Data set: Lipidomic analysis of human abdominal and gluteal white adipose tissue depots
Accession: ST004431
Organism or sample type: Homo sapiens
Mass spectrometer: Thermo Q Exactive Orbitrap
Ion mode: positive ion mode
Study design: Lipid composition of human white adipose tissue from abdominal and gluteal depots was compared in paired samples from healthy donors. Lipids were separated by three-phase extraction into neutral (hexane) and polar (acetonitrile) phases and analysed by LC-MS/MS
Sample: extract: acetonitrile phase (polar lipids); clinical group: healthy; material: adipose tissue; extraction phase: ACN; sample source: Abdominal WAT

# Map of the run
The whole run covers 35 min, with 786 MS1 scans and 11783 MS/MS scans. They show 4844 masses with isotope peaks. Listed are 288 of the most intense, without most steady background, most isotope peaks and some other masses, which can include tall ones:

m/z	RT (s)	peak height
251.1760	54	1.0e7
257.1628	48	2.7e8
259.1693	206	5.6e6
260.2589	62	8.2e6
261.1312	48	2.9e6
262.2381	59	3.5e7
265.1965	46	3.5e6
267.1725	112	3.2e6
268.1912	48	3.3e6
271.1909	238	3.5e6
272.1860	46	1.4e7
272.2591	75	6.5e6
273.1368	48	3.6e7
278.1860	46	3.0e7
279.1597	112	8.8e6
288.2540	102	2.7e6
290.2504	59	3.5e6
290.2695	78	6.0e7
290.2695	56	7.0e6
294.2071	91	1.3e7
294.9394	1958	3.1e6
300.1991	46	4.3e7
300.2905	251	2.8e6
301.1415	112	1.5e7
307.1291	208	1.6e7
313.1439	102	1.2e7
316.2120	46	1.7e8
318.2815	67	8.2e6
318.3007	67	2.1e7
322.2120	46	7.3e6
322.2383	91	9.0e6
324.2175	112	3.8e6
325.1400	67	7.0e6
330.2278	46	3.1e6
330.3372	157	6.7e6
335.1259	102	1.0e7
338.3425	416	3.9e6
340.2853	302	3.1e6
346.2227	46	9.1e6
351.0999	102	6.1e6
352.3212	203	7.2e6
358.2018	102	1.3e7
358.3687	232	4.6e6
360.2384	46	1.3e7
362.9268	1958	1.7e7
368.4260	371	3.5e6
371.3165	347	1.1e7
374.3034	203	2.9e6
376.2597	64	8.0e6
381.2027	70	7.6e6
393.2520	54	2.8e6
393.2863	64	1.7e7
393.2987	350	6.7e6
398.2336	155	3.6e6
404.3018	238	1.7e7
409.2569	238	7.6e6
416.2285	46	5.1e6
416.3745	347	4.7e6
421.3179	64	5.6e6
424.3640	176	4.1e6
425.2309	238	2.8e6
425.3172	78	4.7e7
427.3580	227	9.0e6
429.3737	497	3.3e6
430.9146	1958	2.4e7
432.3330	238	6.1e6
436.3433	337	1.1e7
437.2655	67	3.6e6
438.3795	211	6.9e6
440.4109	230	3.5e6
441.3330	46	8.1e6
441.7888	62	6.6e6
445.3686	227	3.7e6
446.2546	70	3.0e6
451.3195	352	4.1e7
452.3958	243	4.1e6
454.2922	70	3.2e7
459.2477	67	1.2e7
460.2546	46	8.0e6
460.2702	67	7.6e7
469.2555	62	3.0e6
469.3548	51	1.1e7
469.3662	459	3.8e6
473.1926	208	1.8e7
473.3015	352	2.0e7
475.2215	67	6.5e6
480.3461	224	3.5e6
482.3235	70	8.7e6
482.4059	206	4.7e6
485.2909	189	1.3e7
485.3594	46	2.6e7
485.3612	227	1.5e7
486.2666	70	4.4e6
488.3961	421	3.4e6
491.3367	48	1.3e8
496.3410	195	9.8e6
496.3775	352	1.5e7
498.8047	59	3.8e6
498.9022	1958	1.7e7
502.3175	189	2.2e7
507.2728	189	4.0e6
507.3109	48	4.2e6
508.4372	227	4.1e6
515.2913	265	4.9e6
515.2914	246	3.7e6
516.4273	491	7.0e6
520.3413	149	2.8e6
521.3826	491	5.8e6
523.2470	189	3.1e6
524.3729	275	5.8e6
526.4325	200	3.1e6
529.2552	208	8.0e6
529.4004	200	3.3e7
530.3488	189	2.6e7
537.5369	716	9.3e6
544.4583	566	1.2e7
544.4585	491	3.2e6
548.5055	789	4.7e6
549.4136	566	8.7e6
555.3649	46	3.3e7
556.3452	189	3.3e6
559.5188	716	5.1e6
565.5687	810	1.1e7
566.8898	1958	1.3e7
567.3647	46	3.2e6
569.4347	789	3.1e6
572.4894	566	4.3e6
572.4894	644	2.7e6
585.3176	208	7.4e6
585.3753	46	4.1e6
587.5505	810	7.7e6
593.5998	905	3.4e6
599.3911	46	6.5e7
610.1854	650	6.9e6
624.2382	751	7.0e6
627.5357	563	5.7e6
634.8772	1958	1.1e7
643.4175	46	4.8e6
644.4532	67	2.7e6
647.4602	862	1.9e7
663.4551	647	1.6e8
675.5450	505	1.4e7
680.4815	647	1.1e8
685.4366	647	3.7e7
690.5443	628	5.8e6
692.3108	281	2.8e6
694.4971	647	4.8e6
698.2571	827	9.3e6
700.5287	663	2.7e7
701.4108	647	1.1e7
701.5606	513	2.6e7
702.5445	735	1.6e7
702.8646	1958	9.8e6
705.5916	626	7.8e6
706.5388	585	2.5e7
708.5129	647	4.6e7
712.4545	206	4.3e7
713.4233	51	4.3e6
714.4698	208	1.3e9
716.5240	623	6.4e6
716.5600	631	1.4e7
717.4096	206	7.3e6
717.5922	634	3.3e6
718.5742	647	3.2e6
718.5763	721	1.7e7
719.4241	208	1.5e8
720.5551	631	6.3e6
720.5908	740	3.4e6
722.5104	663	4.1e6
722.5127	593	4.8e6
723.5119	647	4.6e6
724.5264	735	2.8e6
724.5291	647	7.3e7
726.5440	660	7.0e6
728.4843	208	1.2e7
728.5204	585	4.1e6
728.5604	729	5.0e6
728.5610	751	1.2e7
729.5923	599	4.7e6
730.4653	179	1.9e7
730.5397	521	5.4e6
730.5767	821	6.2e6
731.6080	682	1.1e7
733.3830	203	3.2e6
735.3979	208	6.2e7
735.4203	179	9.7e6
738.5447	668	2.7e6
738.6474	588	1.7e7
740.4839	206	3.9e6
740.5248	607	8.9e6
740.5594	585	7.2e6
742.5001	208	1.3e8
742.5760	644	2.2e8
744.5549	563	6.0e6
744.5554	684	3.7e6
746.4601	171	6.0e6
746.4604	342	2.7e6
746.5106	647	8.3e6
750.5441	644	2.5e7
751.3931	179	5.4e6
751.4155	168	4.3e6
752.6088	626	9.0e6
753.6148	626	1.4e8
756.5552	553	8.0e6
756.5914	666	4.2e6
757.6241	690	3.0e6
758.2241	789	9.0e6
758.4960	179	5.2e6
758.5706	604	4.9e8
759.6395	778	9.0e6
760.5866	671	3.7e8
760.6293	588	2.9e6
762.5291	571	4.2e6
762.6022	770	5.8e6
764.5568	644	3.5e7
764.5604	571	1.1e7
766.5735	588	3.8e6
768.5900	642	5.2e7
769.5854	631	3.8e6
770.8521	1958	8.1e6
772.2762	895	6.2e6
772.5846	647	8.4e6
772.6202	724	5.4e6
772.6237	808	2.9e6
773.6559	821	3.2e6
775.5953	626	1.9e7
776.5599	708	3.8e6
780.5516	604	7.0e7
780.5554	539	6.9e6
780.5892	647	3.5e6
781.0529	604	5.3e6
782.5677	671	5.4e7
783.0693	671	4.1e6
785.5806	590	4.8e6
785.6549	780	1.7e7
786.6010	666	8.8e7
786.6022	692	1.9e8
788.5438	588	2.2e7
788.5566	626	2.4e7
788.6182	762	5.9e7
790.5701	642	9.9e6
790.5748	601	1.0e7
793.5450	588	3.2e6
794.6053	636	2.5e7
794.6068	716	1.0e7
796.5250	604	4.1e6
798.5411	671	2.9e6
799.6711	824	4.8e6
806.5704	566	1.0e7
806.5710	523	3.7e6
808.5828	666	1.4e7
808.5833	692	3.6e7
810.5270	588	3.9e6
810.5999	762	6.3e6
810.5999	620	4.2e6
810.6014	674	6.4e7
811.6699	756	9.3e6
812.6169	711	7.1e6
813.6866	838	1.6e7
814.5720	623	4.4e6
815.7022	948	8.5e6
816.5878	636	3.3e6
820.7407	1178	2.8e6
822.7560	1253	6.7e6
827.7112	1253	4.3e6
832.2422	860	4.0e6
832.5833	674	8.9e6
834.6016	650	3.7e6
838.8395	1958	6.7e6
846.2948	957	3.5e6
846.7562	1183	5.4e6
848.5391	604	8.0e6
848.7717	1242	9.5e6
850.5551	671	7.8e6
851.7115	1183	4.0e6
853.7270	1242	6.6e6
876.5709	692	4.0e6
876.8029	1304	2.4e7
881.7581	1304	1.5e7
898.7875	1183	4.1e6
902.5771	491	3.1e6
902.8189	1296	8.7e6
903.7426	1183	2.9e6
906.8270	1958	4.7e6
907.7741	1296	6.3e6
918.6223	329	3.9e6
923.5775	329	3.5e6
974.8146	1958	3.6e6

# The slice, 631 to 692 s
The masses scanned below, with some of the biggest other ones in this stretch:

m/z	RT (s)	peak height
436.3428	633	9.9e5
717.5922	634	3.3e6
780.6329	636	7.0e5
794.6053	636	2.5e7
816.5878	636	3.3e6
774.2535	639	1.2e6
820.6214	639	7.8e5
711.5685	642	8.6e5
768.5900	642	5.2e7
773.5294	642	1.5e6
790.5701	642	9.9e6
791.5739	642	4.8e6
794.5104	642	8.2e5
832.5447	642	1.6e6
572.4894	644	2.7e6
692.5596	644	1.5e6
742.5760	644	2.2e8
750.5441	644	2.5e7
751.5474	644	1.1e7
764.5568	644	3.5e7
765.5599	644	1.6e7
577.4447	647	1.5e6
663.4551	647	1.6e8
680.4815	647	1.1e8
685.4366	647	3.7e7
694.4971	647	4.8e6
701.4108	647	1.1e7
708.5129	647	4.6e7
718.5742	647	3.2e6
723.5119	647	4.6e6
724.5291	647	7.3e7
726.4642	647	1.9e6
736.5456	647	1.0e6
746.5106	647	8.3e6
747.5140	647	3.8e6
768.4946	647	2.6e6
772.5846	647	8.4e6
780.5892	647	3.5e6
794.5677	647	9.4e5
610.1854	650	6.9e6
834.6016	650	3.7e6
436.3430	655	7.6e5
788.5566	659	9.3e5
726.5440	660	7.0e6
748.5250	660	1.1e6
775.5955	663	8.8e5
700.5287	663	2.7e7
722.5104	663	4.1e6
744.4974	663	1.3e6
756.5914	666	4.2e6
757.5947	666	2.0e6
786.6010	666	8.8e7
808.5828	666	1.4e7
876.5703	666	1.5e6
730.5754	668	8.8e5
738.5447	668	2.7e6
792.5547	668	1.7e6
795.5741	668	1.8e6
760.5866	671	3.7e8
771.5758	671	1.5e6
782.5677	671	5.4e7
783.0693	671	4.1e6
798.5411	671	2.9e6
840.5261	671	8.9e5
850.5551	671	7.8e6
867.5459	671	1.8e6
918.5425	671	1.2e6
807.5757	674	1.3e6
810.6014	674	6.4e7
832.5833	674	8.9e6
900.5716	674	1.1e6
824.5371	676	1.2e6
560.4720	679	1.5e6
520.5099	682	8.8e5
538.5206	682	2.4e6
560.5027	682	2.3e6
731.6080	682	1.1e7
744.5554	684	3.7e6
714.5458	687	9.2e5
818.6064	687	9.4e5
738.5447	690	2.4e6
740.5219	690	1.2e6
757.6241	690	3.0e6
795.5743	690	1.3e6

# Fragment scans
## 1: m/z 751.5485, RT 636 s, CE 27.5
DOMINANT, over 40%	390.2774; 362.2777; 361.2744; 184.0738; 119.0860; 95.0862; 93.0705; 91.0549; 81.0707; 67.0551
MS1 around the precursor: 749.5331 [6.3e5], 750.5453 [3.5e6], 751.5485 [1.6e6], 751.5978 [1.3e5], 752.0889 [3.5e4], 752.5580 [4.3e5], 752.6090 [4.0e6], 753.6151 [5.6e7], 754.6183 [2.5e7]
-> Ion formula C43H77NO7P+; adduct and structure open. Confidence 0.98. Class: Glycerophospholipids. The selected precursor is its M+1 isotope peak.

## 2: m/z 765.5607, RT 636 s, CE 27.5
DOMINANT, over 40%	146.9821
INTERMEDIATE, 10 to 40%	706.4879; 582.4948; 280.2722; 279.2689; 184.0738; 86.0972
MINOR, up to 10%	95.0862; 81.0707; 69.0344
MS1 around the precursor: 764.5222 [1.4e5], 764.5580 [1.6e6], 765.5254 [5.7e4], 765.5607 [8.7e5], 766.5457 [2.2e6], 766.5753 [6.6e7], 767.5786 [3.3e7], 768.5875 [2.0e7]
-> Probably PC O-34:3, C42H80NO7P, as [M+Na]+. The selected precursor is its M+1 isotope peak. Confidence 0.85.

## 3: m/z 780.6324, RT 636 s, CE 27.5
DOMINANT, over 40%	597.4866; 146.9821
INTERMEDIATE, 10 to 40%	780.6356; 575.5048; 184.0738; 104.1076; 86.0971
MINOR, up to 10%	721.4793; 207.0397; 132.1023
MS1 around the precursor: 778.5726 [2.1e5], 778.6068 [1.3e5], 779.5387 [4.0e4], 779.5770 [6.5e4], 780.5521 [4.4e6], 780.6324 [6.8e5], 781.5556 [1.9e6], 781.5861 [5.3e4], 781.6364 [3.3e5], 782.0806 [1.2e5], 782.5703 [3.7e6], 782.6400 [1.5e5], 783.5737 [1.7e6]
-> Fragments with one fitting formula: 132.1023 C6H14NO2+, 104.1076 C5H14NO+, 86.0971 C5H12N+. Formula: undetermined. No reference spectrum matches. The spectrum may be mixed.

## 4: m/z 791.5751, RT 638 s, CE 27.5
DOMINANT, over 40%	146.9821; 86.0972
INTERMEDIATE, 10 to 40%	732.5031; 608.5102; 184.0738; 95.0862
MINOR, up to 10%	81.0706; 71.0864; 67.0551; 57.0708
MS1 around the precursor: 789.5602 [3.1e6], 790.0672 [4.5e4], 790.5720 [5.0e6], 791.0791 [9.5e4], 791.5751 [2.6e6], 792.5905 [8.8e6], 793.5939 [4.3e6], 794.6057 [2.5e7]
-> Precursor loses C3H9N to 732.5031. Fragments with one fitting formula: 95.0862 C7H11+, 86.0972 C5H12N+, 81.0706 C6H9+. Formula: undetermined. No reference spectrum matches.

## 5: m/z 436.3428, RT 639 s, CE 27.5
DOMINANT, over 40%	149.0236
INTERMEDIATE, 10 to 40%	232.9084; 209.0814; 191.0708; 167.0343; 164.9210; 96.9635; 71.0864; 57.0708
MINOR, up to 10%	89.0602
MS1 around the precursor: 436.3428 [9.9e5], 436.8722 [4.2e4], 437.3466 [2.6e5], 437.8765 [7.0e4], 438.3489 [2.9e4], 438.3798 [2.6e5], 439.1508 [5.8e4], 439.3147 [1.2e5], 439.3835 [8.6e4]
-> [M+NH4]+ of C26H42O4; a weak lead is Diisononyl phthalate, CC(C)CCCCCCOC(=O)c1ccccc1C(=O)OCCCCCCC(C)C or something close to it. Confidence 0.67. Class: Benzene and substituted derivatives.
Assigned peaks:
57.0708 = C4H9+
71.0864 = C5H11+
149.0236 = C8H5O3+
167.0343 = C8H7O4+
191.0708 = C11H11O3+
209.0814 = C11H13O4+
Structure candidates for C26H42O4 [M+NH4]+, most likely first:
Diisononyl phthalate, CC(C)CCCCCCOC(=O)c1ccccc1C(=O)OCCCCCCC(C)C, p=0.27
3-O-pentadecyl 1-O-propyl benzene-1,3-dicarboxylate, CCCCCCCCCCCCCCCOC(=O)c1cccc(C(=O)OCCC)c1, p=0.03
Dinonyl phthalate, CCCCCCCCCOC(=O)c1ccccc1C(=O)OCCCCCCCCC, p=0.03
Octyl decyl phthalate, CCCCCCCCCCOC(=O)c1ccccc1C(=O)OCCCCCCCC, p=0.03
not listed, p=0.64

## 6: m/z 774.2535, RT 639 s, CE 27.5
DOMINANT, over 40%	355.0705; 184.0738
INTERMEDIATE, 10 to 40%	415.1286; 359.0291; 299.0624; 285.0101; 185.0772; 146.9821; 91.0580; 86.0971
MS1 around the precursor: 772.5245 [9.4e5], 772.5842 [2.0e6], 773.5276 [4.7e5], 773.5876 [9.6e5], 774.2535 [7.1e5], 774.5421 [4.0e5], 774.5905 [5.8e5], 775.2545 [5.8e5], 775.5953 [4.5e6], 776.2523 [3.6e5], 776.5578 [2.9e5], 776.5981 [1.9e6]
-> Likely siloxane background ion. Confidence 0.95. The spectrum may be mixed.

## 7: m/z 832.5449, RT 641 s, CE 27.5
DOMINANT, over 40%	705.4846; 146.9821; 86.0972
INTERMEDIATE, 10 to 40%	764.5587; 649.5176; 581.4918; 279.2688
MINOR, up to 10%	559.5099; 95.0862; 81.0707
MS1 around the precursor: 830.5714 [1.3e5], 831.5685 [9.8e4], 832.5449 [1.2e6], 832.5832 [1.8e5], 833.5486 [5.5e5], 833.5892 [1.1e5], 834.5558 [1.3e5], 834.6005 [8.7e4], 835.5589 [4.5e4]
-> Fragments with one fitting formula: 95.0862 C7H11+, 86.0972 C5H12N+, 81.0707 C6H9+. Formula: undetermined. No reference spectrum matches.

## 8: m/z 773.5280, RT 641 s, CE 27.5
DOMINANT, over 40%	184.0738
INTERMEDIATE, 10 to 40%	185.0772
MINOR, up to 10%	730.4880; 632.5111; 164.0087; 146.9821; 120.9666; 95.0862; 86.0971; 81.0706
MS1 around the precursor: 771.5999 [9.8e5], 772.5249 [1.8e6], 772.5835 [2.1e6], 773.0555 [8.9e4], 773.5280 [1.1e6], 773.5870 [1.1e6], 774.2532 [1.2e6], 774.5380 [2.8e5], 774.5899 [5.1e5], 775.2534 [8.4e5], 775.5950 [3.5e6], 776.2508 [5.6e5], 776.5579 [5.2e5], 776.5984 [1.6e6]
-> Best ion formula, uncertain: C43H76NNaO7P+. Confidence 0.74. Class: Glycerophospholipids. The selected precursor is its M+1 isotope peak. The spectrum may be mixed.

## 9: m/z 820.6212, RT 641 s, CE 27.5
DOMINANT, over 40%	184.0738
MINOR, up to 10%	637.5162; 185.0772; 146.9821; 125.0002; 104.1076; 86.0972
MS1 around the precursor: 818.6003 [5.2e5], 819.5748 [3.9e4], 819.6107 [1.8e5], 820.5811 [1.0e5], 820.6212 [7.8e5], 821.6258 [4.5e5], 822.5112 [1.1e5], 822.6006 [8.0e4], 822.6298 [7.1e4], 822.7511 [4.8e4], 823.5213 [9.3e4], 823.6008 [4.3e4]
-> Ion C48H87NO7P+, likely [M+H]+ of C48H86NO7P; structure open. Confidence 0.85. Class: Glycerophospholipids.
Assigned peaks:
86.0972 = C5H12N+
184.0738 = C5H15NO4P+

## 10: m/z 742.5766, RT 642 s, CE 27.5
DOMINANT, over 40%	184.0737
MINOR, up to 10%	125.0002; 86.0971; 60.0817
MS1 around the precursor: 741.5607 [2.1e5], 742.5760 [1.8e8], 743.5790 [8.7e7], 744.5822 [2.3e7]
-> Probably PC O-34:3, C42H80NO7P, as [M+H]+. Confidence 0.86.
Assigned peaks:
86.0971 = C5H12N+
184.0737 = C5H15NO4P+

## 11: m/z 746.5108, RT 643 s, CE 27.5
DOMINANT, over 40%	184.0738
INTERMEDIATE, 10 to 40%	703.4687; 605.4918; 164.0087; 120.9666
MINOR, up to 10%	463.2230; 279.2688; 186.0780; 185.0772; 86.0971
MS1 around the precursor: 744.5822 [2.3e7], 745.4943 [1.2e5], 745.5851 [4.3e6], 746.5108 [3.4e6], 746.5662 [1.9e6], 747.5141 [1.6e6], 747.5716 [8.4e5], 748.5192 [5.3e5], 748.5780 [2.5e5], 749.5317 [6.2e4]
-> Best ion formula, uncertain: C41H74NNaO7P+. Confidence 0.72. Class: Glycerophospholipids.
Assigned peaks:
86.0971 = C5H12N+
164.0087 = C2H8NNaO4P+
279.2688 = C19H35O+
463.2230 = C23H37NaO6P+
605.4918 = C39H66NaO3+
703.4687 = C39H69NaO7P+ loss of C2H5N

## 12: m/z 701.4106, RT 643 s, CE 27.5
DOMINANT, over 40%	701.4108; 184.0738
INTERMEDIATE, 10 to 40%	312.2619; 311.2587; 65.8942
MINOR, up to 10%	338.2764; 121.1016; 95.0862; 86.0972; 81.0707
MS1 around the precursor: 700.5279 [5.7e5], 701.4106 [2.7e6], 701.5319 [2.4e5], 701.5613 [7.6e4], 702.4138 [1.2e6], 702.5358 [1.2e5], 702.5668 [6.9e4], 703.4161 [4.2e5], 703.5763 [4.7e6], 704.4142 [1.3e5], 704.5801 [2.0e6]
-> Fragments with one fitting formula: 121.1016 C9H13+, 95.0862 C7H11+, 86.0972 C5H12N+, 81.0707 C6H9+. Formula: undetermined. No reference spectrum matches.

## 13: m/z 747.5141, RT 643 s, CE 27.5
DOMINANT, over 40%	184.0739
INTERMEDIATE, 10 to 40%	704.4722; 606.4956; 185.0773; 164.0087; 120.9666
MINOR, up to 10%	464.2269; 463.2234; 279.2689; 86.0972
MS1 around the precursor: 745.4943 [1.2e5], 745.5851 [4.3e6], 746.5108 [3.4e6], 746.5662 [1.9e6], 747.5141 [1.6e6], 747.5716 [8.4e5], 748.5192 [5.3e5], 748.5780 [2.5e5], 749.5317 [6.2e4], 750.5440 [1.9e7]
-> Best ion formula, uncertain: C41H74NNaO7P+. Confidence 0.71. Class: Glycerophospholipids. The selected precursor is its M+1 isotope peak.

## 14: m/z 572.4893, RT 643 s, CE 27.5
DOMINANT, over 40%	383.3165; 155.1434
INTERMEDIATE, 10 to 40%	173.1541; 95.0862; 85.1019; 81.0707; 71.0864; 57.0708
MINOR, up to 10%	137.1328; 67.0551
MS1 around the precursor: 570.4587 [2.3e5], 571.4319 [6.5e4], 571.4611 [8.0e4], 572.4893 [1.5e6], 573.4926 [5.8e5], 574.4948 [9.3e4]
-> [M+NH4]+ of TG 30:0, C33H62O6 (rule-based lipid annotation).
Assigned peaks:
57.0708 = C4H9+
67.0551 = C5H7+
71.0864 = C5H11+
81.0707 = C6H9+
85.1019 = C6H13+
95.0862 = C7H11+
137.1328 = C10H17+
155.1434 = C10H19O+
173.1541 = C10H21O2+
383.3165 = C23H43O4+

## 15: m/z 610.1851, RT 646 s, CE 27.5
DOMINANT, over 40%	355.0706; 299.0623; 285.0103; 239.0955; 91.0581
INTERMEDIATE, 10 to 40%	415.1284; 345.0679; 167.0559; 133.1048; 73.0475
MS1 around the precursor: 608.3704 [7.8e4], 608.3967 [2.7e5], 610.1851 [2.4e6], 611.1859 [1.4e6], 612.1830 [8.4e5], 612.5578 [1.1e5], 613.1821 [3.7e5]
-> Likely siloxane background ion. Confidence 0.95.

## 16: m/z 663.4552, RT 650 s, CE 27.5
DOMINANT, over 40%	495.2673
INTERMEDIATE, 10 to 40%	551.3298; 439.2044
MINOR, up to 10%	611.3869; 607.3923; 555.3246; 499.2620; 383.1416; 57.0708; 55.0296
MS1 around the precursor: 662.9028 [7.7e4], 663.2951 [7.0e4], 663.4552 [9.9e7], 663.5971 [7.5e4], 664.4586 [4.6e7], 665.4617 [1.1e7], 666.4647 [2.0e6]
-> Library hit: Tris(2,4-di-tert-butylphenyl)phosphate; C42H63O4P; [M+H]+; c1(C(C)(C)C)ccc(OP(=O)(Oc2ccc(C(C)(C)C)cc2C(C)(C)C)Oc2ccc(C(C)(C)C)cc2C(C)(C)C)c(C(C)(C)C)c1. Compound class: Organic acids and derivatives / Organic phosphoric acids and derivatives.
Assigned peaks:
383.1416 = C22H24O4P+
439.2044 = C26H32O4P+
495.2673 = C30H40O4P+
551.3298 = C34H48O4P+
607.3923 = C38H56O4P+ loss of C4H8

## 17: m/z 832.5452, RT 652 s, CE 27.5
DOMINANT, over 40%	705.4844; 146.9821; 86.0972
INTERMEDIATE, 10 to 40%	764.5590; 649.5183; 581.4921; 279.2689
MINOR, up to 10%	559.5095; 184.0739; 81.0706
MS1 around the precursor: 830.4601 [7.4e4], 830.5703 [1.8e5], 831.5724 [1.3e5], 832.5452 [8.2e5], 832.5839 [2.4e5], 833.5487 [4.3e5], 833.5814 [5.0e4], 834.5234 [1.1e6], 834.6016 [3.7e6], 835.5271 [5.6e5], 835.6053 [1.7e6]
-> Fragments with one fitting formula: 86.0972 C5H12N+, 81.0706 C6H9+. Formula: undetermined. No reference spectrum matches.

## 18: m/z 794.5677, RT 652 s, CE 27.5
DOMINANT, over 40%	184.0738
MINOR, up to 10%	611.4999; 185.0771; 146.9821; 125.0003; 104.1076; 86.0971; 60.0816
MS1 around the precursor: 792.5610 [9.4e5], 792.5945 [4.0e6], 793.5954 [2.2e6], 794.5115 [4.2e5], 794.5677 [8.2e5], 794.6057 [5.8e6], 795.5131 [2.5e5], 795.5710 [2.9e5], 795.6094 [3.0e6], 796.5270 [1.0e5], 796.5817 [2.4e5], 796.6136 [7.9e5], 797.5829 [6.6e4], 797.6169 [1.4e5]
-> Best ion formula, uncertain: C45H81NO8P+. The spectrum may be mixed.
Assigned peaks:
86.0971 = C5H12N+
184.0738 = C5H15NO4P+

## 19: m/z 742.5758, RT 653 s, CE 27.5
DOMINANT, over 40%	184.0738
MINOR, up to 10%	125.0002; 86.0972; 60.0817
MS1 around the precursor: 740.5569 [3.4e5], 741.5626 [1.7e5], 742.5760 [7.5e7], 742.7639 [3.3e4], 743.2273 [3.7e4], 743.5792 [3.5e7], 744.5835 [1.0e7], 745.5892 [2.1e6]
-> Probably PC O-34:3, C42H80NO7P, as [M+H]+. Confidence 0.86.
Assigned peaks:
86.0972 = C5H12N+
184.0738 = C5H15NO4P+

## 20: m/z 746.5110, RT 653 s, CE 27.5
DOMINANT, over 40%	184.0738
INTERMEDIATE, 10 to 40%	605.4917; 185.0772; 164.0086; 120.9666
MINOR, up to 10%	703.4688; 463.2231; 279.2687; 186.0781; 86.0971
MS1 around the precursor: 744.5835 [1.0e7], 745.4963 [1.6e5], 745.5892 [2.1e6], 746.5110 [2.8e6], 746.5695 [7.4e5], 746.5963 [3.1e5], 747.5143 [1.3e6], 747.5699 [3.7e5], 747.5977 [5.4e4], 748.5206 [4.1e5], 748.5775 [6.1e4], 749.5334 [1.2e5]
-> Best ion formula, uncertain: C41H74NNaO7P+. Confidence 0.72. Class: Glycerophospholipids.
Assigned peaks:
86.0971 = C5H12N+
164.0086 = C2H8NNaO4P+
279.2687 = C19H35O+
463.2231 = C23H37NaO6P+
605.4917 = C39H66NaO3+
703.4688 = C39H69NaO7P+ loss of C2H5N

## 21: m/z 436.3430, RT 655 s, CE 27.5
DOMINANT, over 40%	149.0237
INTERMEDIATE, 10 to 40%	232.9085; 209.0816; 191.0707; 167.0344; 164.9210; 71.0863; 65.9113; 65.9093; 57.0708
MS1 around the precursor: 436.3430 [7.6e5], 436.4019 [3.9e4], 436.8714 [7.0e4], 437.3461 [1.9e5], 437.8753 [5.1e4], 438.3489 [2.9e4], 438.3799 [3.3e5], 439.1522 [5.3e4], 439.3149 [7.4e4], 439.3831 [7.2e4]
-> [M+NH4]+ of C26H42O4; a weak lead is Diisononyl phthalate, CC(C)CCCCCCOC(=O)c1ccccc1C(=O)OCCCCCCC(C)C or something close to it. Confidence 0.66. Class: Benzene and substituted derivatives.
Assigned peaks:
57.0708 = C4H9+
71.0863 = C5H11+
149.0237 = C8H5O3+
167.0344 = C8H7O4+
191.0707 = C11H11O3+
209.0816 = C11H13O4+
Structure candidates for C26H42O4 [M+NH4]+, most likely first:
Diisononyl phthalate, CC(C)CCCCCCOC(=O)c1ccccc1C(=O)OCCCCCCC(C)C, p=0.26
3-O-pentadecyl 1-O-propyl benzene-1,3-dicarboxylate, CCCCCCCCCCCCCCCOC(=O)c1cccc(C(=O)OCCC)c1, p=0.03
Dinonyl phthalate, CCCCCCCCCOC(=O)c1ccccc1C(=O)OCCCCCCCCC, p=0.03
Octyl decyl phthalate, CCCCCCCCCCOC(=O)c1ccccc1C(=O)OCCCCCCCC, p=0.03
not listed, p=0.65

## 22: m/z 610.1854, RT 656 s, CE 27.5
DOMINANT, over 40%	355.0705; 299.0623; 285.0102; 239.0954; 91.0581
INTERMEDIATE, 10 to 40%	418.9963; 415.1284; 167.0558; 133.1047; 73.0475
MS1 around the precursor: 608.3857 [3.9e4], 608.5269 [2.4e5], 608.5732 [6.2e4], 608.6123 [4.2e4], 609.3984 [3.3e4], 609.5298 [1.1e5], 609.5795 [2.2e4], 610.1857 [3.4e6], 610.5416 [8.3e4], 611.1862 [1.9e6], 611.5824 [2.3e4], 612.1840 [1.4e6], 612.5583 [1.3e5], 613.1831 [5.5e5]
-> Likely siloxane background ion. Confidence 0.95.

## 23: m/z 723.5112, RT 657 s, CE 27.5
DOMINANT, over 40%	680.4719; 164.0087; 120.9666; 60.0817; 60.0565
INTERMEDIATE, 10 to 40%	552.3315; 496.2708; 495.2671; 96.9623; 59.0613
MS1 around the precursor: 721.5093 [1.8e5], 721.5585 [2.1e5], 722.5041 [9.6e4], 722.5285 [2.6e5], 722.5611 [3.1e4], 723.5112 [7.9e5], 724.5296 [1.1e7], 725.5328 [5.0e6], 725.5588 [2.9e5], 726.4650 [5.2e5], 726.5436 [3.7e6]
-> Formula: undetermined. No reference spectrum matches.

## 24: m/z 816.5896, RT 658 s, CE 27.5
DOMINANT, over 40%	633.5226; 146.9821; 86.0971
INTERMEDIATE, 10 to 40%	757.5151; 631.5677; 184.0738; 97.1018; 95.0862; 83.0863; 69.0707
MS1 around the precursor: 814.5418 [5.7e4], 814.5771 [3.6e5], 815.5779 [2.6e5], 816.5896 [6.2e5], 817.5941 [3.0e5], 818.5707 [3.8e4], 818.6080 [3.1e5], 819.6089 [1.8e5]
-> Fragments with one fitting formula: 97.1018 C7H13+, 95.0862 C7H11+, 86.0971 C5H12N+, 83.0863 C6H11+. Formula: undetermined. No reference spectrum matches.

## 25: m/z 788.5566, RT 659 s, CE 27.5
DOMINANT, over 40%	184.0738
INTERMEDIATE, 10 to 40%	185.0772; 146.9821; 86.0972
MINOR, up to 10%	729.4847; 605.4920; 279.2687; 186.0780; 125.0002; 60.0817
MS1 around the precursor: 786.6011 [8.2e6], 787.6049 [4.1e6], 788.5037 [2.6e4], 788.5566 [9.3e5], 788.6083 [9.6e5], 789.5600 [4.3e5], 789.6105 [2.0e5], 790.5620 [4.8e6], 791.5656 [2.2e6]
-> Best ion formula, uncertain: C44H80NNaO7P+. Confidence 0.89. Class: Glycerophospholipids. The spectrum may be mixed.
Assigned peaks:
86.0972 = C5H12N+
146.9821 = C2H5NaO4P+

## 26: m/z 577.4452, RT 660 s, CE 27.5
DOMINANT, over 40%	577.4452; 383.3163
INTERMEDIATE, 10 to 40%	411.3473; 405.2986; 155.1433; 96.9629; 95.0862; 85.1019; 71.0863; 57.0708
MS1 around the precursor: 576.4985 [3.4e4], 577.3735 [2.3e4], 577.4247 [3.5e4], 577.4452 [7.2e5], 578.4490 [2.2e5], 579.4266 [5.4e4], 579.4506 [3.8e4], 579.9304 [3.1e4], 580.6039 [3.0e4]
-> This mass peaks at the same time as that of scan 14, and the two masses fit one molecule, C33H62O6, as [M+NH4]+ there and [M+Na]+ here. The ion is then C33H62NaO6+.
Assigned peaks:
57.0708 = C4H9+
71.0863 = C5H11+
85.1019 = C6H13+
95.0862 = C7H11+
155.1433 = C10H19O+
383.3163 = C23H43O4+
405.2986 = C23H42NaO4+
411.3473 = C25H47O4+
577.4452 = C33H62NaO6+ precursor

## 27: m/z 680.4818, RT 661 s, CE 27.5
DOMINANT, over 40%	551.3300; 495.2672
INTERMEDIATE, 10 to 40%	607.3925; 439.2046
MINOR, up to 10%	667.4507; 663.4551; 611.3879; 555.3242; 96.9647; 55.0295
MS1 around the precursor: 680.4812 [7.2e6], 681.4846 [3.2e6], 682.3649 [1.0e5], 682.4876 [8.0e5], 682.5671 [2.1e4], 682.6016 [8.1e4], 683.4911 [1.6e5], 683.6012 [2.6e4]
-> Appears at about the same time as scan 16, and together they fit one molecule, C42H63O4P, as [M+H]+ there and [M+NH4]+ here. [M+NH4]+ of C42H63O4P; a weak lead is Tris(2,4-di-tert-butylphenyl)phosphate, CC(C)(C)c1ccc(OP(=O)(Oc2ccc(C(C)(C)C)cc2C(C)(C)C)Oc2ccc(C(C)(C)C)cc2C(C)(C)C)c(C(C)(C)C)c1 or something close to it. Confidence 0.64. Class: Organic phosphoric acids and derivatives.
Assigned peaks:
439.2046 = C26H32O4P+
495.2672 = C30H40O4P+
551.3300 = C34H48O4P+
607.3925 = C38H56O4P+ loss of C4H11N
663.4551 = C42H64O4P+ loss of NH3
Structure candidates for C42H63O4P [M+NH4]+, most likely first:
Tris(2,4-di-tert-butylphenyl)phosphate, CC(C)(C)c1ccc(OP(=O)(Oc2ccc(C(C)(C)C)cc2C(C)(C)C)Oc2ccc(C(C)(C)C)cc2C(C)(C)C)c(C(C)(C)C)c1, p=0.41
not listed, p=0.59

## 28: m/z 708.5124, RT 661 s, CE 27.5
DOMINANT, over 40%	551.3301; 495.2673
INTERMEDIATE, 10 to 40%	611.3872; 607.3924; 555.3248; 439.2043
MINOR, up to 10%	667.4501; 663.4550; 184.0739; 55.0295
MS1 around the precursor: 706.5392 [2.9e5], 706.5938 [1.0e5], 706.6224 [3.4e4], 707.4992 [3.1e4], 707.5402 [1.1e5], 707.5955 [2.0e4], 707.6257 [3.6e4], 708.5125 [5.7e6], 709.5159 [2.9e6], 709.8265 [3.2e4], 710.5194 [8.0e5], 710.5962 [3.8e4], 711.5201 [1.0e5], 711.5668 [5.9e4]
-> Fragments with one fitting formula: 55.0295 C2H3N2+. Candidate ion formulas, none certain: C46H66N3O3+ 0.09. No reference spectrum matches.

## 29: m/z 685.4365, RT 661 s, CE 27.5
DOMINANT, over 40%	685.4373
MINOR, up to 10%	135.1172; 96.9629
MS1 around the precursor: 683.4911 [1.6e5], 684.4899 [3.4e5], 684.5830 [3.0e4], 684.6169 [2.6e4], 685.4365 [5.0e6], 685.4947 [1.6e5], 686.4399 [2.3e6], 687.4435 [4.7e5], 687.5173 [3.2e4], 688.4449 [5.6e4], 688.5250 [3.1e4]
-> Comes out with scan 16, and together they fit one molecule, C42H63O4P, as [M+H]+ there and [M+Na]+ here. Likely Tris(2,4-di-tert-butylphenyl)phosphate, CC(C)(C)c1ccc(OP(=O)(Oc2ccc(C(C)(C)C)cc2C(C)(C)C)Oc2ccc(C(C)(C)C)cc2C(C)(C)C)c(C(C)(C)C)c1 (C42H63O4P, [M+Na]+). Another ion of the same compound would help confirm this. Confidence 0.74.
Assigned peaks:
135.1172 = C10H15+
685.4373 = C42H63NaO4P+ precursor

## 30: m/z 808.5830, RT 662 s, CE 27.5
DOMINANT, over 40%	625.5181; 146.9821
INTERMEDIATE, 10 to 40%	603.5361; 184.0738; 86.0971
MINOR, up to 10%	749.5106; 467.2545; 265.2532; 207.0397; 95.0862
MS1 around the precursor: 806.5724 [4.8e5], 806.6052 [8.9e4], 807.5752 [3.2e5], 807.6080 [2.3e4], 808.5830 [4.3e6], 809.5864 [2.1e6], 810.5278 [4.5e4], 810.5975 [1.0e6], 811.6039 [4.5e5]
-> Best ion formula, uncertain: C44H84NNaO8P+. Confidence 0.77. Class: Glycerophospholipids.
Assigned peaks:
86.0971 = C5H12N+
95.0862 = C7H11+
146.9821 = C2H5NaO4P+
207.0397 = C5H13NaO5P+
265.2532 = C18H33O+
467.2545 = C23H41NaO6P+
749.5106 = C41H75NaO8P+ loss of C3H9N

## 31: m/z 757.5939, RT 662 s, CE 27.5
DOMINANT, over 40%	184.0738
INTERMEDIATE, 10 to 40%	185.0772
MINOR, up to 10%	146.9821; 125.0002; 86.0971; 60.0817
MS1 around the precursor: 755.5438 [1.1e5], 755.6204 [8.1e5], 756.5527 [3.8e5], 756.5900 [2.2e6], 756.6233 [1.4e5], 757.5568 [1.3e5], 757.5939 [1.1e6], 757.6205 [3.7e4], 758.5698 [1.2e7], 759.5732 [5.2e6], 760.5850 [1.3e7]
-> Best ion formula, uncertain: C43H83NO7P+.

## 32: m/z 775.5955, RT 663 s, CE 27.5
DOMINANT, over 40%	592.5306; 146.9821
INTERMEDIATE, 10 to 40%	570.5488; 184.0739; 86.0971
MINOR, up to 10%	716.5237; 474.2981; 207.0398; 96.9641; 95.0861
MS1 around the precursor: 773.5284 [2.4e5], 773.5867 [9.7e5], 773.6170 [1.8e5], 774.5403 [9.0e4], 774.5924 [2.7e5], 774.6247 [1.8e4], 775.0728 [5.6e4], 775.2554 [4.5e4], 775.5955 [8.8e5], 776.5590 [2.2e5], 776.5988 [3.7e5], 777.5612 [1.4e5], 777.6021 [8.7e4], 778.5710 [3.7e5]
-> Ion formula C42H84N2O8P+; adduct and structure open. Another ion of the same compound would help confirm this. Confidence 0.94.
Assigned peaks:
86.0971 = C5H12N+
95.0861 = C7H11+
184.0739 = C5H15NO4P+
207.0398 = C9H7N2O4+
570.5488 = C35H72NO4+
592.5306 = C37H70NO4+
716.5237 = C39H75NO8P+ loss of C3H9N

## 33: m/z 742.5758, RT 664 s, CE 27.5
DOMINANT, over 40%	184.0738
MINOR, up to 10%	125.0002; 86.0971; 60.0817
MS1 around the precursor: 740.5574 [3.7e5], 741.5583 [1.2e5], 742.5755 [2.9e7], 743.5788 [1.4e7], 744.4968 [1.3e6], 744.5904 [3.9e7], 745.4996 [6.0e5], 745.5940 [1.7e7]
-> Probably PC O-34:3, C42H80NO7P, as [M+H]+. Confidence 0.86.
Assigned peaks:
86.0971 = C5H12N+
184.0738 = C5H15NO4P+

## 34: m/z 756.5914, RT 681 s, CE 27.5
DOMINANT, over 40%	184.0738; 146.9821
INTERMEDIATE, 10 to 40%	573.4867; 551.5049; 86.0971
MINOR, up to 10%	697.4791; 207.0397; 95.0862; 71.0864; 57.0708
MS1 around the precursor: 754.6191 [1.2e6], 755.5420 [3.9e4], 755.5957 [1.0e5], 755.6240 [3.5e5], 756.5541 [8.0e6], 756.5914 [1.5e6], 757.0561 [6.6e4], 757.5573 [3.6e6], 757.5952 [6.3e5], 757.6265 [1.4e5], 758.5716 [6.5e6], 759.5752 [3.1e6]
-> Best ion formula, uncertain: C43H83NO7P+. Confidence 0.89. Class: Glycerophospholipids. The spectrum may be mixed.
Assigned peaks:
57.0708 = C4H9+
71.0864 = C5H11+
86.0971 = C5H12N+
95.0862 = C7H11+
184.0738 = C5H15NO4P+
551.5049 = C35H67O4+

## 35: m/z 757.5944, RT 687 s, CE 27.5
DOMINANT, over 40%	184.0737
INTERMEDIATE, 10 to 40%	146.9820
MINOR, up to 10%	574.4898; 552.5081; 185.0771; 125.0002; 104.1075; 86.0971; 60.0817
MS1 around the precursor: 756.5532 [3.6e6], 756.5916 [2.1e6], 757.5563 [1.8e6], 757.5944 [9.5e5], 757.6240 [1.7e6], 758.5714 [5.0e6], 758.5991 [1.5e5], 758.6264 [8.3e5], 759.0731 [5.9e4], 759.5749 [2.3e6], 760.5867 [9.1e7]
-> Best ion formula, uncertain: C43H83NO7P+. The spectrum may be mixed.

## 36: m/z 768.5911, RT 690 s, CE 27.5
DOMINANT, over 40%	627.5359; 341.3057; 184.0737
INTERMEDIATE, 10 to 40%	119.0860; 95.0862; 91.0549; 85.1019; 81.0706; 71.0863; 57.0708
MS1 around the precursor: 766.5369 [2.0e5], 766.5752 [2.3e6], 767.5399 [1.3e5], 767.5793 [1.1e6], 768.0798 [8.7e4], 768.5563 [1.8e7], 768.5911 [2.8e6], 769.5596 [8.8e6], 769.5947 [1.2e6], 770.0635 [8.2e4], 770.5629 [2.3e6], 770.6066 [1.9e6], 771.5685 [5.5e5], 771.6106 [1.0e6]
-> Ion formula C44H83NO7P+; adduct and structure open. Confidence 0.94. Class: Glycerophospholipids. This scan alone may not settle the call. The spectrum may be mixed.
Assigned peaks:
57.0708 = C4H9+
71.0863 = C5H11+
81.0706 = C6H9+
85.1019 = C6H13+
91.0549 = C7H7+
95.0862 = C7H11+
119.0860 = C9H11+
184.0737 = C5H15NO4P+
341.3057 = C21H41O3+
627.5359 = C41H71O4+

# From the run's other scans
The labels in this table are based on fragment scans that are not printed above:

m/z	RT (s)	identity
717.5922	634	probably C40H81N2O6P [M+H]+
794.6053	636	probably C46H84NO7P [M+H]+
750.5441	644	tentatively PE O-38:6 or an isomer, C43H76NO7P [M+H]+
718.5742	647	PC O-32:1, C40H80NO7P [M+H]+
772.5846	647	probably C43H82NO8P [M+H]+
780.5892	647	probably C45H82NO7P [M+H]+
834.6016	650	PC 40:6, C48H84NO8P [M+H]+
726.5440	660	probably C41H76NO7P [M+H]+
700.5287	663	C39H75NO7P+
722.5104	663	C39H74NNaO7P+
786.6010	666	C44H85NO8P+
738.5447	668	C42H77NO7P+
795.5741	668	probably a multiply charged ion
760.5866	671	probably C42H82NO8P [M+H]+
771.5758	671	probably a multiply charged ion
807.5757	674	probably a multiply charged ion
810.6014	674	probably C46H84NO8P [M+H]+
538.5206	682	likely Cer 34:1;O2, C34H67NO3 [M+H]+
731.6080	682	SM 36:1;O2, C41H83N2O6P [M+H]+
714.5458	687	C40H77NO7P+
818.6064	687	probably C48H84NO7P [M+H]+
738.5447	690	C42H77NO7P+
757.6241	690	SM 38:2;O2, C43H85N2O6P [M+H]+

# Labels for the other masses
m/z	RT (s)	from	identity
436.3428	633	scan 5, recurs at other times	tentatively Diisononyl phthalate or an isomer, C26H42O4 [M+NH4]+, usually a lab contaminant (perhaps background, or a peak's tail)
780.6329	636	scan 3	unknown
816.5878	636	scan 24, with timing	probably [M+Na]+ of the molecule that gives 794.6053 (C46H84NO7P)
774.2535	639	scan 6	probably a siloxane background ion
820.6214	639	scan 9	probably C48H86NO7P [M+H]+
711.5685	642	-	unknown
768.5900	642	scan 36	probably C44H83NO7P+ (the spectrum may be mixed)
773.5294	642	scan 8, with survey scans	probably an isotope peak of 772.5268
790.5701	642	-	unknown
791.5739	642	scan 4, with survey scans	probably an isotope peak of 790.5701
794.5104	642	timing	probably [M+2Na-H]+ of the molecule that gives 750.5441 (tentatively PE O-38:6 or an isomer)
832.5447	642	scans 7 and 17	unknown
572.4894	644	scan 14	TG 30:0, C33H62O6 [M+NH4]+
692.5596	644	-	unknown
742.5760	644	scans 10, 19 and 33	likely PC O-34:3, C42H80NO7P [M+H]+
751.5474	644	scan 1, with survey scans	probably an isotope peak of 750.5441
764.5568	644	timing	probably [M+Na]+ of the molecule that gives 742.5760 (likely PC O-34:3)
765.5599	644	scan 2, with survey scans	probably an isotope peak of 764.5568
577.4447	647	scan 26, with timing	probably [M+Na]+ of the molecule that gives 572.4894 (TG 30:0)
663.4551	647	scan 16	putatively Tris(2,4-di-tert-butylphenyl)phosphate, C42H63O4P [M+H]+, usually a lab contaminant
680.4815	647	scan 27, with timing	probably [M+NH4]+ of the molecule that gives 663.4551 (putatively Tris(2,4-di-tert-butylphenyl)phosphate), usually a lab contaminant
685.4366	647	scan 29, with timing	probably [M+Na]+ of the molecule that gives 663.4551 (putatively Tris(2,4-di-tert-butylphenyl)phosphate), usually a lab contaminant
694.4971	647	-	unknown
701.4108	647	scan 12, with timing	probably [M+K]+ of the molecule that gives 663.4551 (putatively Tris(2,4-di-tert-butylphenyl)phosphate), usually a lab contaminant
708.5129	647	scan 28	unknown
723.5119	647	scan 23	unknown
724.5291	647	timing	probably [M+H]+ of the molecule that gives 746.5106 (tentatively C41H74NO7P)
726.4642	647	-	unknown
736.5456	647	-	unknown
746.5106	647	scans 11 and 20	tentatively C41H74NNaO7P+, which with 724.5291 and 768.4946 fits [M+Na]+ of C41H74NO7P
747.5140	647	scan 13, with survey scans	probably an isotope peak of 746.5106
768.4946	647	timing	probably [M+2Na-H]+ of the molecule that gives 746.5106 (tentatively C41H74NO7P)
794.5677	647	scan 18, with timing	tentatively C45H81NO8P+ (the spectrum may be mixed), though it may just be [M+Na]+ of the molecule that gives 772.5846 (C43H82NO8P)
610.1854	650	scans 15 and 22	probably a siloxane background ion
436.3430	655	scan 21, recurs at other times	tentatively Diisononyl phthalate or an isomer, C26H42O4 [M+NH4]+, usually a lab contaminant (perhaps background, or a peak's tail)
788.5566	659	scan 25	tentatively C44H80NNaO7P+ (the spectrum may be mixed)
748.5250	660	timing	probably [M+Na]+ of the molecule that gives 726.5440 (C41H76NO7P)
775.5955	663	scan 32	probably C42H84N2O8P+
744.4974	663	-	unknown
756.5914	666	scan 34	tentatively C43H83NO7P+ (the spectrum may be mixed)
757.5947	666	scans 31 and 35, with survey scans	probably an isotope peak of 756.5914
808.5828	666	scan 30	tentatively C44H84NNaO8P+
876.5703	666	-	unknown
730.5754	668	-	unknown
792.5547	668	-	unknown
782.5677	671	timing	probably [M+Na]+ of the molecule that gives 760.5866 (C42H82NO8P)
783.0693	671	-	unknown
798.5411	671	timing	probably [M+K]+ of the molecule that gives 760.5866 (C42H82NO8P)
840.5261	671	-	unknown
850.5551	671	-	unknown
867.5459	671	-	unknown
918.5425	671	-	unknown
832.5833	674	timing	probably [M+Na]+ of the molecule that gives 810.6014 (C46H84NO8P)
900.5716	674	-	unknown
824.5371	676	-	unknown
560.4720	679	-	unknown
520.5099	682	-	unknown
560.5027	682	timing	probably [M+Na]+ of the molecule that gives 538.5206 (likely Cer 34:1;O2)
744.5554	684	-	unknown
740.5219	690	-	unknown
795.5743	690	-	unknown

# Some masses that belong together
- At 636 s, 2 masses probably come from one molecule, C46H84NO7P: 794.6053 [M+H]+ and 816.5878 [M+Na]+.
- At 644 s, 2 masses probably come from one molecule, likely PC O-34:3 (C42H80NO7P): 742.5760 [M+H]+ and 764.5568 [M+Na]+.
- At 644 s, 2 masses probably come from one molecule, TG 30:0 (C33H62O6): 572.4894 [M+NH4]+ and 577.4447 [M+Na]+.
- At 644 s, 2 masses probably come from one molecule, tentatively PE O-38:6 or an isomer (C43H76NO7P): 750.5441 [M+H]+ and 794.5104 [M+2Na-H]+.
- At 647 s, 4 masses probably come from one molecule, putatively Tris(2,4-di-tert-butylphenyl)phosphate (C42H63O4P), usually a lab contaminant: 663.4551 [M+H]+, 685.4366 [M+Na]+, 680.4815 [M+NH4]+ and 701.4108 [M+K]+.
- At 647 s, 3 masses probably come from one molecule, C41H74NO7P: 746.5106 [M+Na]+, 724.5291 [M+H]+ and 768.4946 [M+2Na-H]+.
- At 660 s, 2 masses probably come from one molecule, C41H76NO7P: 726.5440 [M+H]+ and 748.5250 [M+Na]+.
- At 671 s, 3 masses probably come from one molecule, C42H82NO8P: 760.5866 [M+H]+, 782.5677 [M+Na]+ and 798.5411 [M+K]+.
- At 674 s, 2 masses probably come from one molecule, C46H84NO8P: 810.6014 [M+H]+ and 832.5833 [M+Na]+.
- At 682 s, 2 masses probably come from one molecule, likely Cer 34:1;O2 (C34H67NO3): 538.5206 [M+H]+ and 560.5027 [M+Na]+.